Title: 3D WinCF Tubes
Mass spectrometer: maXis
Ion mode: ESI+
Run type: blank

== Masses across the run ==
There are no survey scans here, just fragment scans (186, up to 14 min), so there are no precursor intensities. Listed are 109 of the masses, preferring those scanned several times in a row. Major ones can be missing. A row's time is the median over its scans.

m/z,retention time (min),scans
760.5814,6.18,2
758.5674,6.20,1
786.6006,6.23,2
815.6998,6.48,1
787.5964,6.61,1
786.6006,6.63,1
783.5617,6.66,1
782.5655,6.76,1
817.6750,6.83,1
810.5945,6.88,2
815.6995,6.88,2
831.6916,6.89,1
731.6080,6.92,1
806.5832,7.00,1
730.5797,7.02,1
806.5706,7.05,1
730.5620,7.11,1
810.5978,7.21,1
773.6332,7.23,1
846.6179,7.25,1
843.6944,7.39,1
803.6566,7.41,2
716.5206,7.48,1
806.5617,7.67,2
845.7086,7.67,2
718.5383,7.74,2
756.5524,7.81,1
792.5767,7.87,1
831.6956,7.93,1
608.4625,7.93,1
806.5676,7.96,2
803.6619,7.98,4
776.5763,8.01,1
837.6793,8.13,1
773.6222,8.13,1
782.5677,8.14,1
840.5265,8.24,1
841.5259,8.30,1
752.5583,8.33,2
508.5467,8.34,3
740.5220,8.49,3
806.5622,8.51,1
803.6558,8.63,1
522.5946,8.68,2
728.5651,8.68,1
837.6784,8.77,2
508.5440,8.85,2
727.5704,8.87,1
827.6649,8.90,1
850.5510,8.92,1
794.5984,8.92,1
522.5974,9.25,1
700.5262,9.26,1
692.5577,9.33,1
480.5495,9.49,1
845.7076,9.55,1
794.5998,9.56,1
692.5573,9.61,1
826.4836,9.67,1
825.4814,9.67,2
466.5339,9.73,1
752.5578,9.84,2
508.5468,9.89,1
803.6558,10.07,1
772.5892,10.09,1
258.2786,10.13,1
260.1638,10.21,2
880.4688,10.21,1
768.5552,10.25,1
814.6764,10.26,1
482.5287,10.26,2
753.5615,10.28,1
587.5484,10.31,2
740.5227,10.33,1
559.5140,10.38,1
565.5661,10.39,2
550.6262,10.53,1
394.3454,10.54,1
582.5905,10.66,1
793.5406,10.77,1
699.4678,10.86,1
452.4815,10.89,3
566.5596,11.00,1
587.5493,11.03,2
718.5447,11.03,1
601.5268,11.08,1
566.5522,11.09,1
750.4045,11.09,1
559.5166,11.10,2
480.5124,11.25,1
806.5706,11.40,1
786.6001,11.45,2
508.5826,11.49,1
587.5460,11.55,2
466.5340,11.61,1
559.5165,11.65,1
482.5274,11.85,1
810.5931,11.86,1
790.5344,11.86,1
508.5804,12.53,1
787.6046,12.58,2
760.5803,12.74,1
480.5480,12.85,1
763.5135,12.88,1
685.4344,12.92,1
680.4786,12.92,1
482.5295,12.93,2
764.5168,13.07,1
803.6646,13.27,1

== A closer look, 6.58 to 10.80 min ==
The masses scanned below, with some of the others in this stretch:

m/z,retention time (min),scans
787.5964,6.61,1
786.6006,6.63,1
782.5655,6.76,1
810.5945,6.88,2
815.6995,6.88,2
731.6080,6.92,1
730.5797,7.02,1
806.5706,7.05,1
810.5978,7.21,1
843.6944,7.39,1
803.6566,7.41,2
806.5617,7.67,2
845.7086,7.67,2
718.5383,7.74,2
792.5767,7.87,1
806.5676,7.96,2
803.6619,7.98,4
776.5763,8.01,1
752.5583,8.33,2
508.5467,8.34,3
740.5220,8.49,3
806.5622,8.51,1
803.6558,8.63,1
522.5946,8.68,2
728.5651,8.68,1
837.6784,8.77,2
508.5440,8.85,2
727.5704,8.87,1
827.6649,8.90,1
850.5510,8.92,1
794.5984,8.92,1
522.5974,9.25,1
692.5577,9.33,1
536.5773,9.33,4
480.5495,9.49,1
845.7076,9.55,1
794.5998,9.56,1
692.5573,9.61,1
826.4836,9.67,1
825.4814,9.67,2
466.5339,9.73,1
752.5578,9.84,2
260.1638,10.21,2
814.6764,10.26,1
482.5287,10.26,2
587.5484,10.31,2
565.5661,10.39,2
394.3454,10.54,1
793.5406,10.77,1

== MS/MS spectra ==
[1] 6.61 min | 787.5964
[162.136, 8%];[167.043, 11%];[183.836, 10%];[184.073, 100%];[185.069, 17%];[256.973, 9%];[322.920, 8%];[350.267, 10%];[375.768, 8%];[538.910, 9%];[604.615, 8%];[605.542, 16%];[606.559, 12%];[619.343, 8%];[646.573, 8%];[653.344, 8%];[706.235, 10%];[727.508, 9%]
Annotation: The ion is C44H85NO8P+. The selected precursor is its M+1 isotope peak. Estimated probability 0.95.

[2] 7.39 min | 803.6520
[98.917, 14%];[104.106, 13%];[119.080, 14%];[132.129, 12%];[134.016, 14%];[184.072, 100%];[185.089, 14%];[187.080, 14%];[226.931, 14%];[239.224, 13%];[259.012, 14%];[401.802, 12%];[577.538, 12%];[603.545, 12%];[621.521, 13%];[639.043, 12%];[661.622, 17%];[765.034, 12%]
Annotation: Small ions: 119.080 C4H11N2O2+, 104.106 C5H14NO+. No formula scored well. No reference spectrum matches.

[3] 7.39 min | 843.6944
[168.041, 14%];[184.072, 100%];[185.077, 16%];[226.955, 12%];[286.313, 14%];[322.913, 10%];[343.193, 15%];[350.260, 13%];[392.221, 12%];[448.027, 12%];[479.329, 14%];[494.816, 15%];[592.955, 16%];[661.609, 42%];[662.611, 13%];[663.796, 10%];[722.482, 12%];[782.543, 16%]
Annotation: Tentatively the lipid PC O-40:3 (C48H92NO7P, [M+NH4]+). Estimated probability 0.64.

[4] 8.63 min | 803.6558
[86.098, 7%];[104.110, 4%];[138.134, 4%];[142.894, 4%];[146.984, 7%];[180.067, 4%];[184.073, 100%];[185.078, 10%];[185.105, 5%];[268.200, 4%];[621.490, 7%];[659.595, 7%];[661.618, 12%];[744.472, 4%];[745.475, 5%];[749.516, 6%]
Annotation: Ion formula probably C45H92N2O7P+. A better scan would help confirm this. Estimated probability 0.67.

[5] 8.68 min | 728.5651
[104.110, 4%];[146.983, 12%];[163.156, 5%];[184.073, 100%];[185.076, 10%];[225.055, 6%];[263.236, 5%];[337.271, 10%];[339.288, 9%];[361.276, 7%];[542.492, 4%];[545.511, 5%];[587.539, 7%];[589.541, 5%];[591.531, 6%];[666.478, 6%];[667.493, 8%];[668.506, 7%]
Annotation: Ion formula probably C41H79NO7P+. A better scan would help confirm this. Estimated probability 0.68.

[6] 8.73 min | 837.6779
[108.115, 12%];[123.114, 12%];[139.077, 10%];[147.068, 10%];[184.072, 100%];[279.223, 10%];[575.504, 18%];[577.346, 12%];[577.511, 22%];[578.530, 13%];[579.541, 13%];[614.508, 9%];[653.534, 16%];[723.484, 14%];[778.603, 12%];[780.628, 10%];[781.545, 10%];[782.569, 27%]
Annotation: Precursor loses C3H9N to 778.603. Ion formula probably C49H94N2O6P+. A better scan would help confirm this. Estimated probability 0.71.

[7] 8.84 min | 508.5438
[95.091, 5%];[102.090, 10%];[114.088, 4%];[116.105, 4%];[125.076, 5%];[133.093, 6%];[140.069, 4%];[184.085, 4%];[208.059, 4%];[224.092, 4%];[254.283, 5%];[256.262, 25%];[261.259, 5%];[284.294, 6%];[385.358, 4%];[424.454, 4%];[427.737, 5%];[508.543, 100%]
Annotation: Ion formula probably C34H70NO+. A better scan would help confirm this.

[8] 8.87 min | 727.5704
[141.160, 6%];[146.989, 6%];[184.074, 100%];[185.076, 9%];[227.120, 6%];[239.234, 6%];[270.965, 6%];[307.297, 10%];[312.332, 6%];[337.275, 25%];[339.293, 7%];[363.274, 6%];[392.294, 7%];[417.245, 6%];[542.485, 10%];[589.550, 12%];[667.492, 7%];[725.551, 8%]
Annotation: Tentatively the lipid SM 36:3;O2 (C41H79N2O6P, [M+H]+). Estimated probability 0.57.

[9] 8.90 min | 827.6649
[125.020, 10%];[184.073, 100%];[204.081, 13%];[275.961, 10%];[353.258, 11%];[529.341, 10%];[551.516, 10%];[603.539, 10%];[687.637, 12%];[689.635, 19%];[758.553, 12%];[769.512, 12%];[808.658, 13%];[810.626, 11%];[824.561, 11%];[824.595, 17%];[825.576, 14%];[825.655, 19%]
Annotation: Fragment formulas: 529.341 C27H50N2O6P+, 204.081 C15H10N+. Ion formula probably C47H92N2O7P+.

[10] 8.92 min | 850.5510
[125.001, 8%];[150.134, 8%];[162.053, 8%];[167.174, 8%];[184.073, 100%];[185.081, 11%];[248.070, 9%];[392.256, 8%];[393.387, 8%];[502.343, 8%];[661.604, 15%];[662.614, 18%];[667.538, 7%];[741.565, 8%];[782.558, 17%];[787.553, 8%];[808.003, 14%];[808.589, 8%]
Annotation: Ion formula probably C47H81NO10P+. This spectrum alone may not be enough to confirm it. Estimated probability 0.66.

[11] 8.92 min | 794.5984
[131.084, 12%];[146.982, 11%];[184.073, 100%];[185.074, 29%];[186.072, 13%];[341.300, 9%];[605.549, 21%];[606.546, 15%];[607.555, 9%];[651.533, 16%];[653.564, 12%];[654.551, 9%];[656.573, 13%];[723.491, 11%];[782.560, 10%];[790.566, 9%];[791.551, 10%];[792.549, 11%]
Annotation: C46H85NO7P+; most likely C46H84NO7P as [M+H]+. No structure assigned. A better scan would help confirm this. Estimated probability 0.79.

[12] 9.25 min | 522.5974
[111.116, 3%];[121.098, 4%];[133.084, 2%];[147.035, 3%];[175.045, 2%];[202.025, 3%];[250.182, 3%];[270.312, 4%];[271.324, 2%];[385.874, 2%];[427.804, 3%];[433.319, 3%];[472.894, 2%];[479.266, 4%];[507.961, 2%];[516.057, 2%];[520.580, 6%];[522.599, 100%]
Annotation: Ion formula probably C36H76N+.

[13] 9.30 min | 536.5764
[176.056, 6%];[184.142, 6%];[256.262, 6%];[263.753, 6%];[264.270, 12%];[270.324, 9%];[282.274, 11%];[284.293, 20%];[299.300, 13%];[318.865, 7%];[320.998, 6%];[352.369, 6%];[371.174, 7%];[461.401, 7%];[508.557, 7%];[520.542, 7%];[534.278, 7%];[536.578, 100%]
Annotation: Assigned ions: 284.293 C18H38NO+, 264.270 C18H34N+. Ion formula probably C36H74NO+.

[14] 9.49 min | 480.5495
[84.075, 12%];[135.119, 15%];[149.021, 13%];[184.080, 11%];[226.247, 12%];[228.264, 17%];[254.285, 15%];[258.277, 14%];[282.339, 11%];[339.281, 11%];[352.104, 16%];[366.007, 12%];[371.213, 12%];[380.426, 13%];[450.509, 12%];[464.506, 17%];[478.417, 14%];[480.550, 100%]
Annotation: Ion formula probably C33H70N+. Much of the strong signal is not assigned to this ion.

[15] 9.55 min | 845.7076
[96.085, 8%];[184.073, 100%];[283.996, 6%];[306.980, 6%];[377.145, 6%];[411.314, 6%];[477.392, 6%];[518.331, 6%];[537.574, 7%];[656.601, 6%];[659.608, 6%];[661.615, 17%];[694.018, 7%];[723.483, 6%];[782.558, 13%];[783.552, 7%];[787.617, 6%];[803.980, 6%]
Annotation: Assigned ions: 661.615 C43H81O4+, 537.574 C35H73N2O+. Probably PC O-40:2, C48H94NO7P, as [M+NH4]+. Estimated probability 0.74.

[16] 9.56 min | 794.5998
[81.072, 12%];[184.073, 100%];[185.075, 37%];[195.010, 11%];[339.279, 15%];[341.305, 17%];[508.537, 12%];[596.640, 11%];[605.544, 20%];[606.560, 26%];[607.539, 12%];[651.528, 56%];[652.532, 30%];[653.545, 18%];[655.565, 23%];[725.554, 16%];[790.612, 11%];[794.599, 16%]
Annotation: Tentatively the lipid PC O-38:5 (C46H84NO7P, [M+H]+). A better scan would help confirm this. Estimated probability 0.63.

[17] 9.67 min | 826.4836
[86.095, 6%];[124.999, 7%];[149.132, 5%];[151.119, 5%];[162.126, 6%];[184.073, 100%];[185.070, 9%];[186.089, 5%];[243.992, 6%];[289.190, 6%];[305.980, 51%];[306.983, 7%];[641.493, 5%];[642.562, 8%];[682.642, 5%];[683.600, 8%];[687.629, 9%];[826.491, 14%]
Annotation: Small ions: 149.132 C11H17+, 86.095 C5H12N+. No formula scored well. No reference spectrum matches.

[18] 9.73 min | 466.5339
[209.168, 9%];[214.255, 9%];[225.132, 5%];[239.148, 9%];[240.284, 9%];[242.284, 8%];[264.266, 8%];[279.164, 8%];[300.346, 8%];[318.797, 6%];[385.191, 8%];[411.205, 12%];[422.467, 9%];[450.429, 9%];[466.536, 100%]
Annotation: Ion formula probably C32H68N+. A better scan would help confirm this.

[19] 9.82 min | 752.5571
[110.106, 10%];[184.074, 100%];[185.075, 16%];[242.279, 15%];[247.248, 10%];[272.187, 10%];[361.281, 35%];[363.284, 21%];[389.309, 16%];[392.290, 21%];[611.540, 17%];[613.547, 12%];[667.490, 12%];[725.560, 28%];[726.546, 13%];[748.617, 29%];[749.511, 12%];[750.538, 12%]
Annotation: Precursor loses C2H8NO4P to 611.540. Assigned ions: 726.546 C41H77NO7P+, 611.540 C41H71O3+, 272.187 C14H26NO4+. Ion formula probably C43H79NO7P+. Estimated probability 0.74.

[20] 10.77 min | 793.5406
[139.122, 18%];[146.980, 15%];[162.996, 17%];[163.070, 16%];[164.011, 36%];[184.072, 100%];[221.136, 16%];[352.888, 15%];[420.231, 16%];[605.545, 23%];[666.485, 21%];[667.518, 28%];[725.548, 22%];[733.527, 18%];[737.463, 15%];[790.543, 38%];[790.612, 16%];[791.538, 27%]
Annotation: Small ions: 139.122 C8H15N2+. No formula scored well. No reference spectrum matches.

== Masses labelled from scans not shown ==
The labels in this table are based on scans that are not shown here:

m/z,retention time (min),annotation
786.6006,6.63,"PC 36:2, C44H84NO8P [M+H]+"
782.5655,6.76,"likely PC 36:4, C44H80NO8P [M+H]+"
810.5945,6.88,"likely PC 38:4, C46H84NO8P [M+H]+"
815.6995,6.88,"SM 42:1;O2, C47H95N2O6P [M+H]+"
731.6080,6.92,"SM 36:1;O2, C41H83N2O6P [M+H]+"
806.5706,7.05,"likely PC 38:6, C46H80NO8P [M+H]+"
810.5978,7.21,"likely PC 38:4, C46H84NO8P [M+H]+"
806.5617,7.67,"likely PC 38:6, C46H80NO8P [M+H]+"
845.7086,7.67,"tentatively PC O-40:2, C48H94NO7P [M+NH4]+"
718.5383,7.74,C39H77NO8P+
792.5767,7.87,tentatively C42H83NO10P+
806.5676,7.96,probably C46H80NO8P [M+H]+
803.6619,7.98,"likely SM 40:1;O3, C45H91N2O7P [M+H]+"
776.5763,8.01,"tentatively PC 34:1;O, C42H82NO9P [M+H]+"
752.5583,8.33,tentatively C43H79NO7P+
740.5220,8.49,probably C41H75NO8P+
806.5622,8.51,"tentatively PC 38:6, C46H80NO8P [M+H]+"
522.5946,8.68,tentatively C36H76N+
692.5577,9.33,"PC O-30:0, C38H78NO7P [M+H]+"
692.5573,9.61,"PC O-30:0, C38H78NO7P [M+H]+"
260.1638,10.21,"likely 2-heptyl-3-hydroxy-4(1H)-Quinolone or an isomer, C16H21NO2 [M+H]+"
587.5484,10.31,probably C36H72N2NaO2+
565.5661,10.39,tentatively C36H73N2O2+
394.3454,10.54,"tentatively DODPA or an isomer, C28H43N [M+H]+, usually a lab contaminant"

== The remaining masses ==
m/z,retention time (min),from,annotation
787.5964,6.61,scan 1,perhaps an isotope peak of C44H85NO8P+
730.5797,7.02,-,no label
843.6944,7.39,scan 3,"tentatively PC O-40:3, C48H92NO7P [M+NH4]+"
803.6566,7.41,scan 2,no label
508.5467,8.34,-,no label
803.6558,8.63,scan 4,tentatively C45H92N2O7P+
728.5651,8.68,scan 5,tentatively C41H79NO7P+
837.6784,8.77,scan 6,tentatively C49H94N2O6P+
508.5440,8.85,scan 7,tentatively C34H70NO+
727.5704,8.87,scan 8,"tentatively SM 36:3;O2, C41H79N2O6P [M+H]+"
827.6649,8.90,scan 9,tentatively C47H92N2O7P+
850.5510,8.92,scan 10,tentatively C47H81NO10P+
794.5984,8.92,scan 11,probably C46H84NO7P [M+H]+
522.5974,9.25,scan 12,tentatively C36H76N+
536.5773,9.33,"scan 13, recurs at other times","tentatively C36H74NO+ (perhaps background, or a peak's tail)"
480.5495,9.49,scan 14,tentatively C33H70N+ (the spectrum may be mixed)
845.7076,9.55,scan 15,"likely PC O-40:2, C48H94NO7P [M+NH4]+"
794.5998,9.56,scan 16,"tentatively PC O-38:5, C46H84NO7P [M+H]+"
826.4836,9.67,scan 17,no label
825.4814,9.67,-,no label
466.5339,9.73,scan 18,tentatively C32H68N+
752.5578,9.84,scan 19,tentatively C43H79NO7P+
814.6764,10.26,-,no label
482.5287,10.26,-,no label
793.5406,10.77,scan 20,no label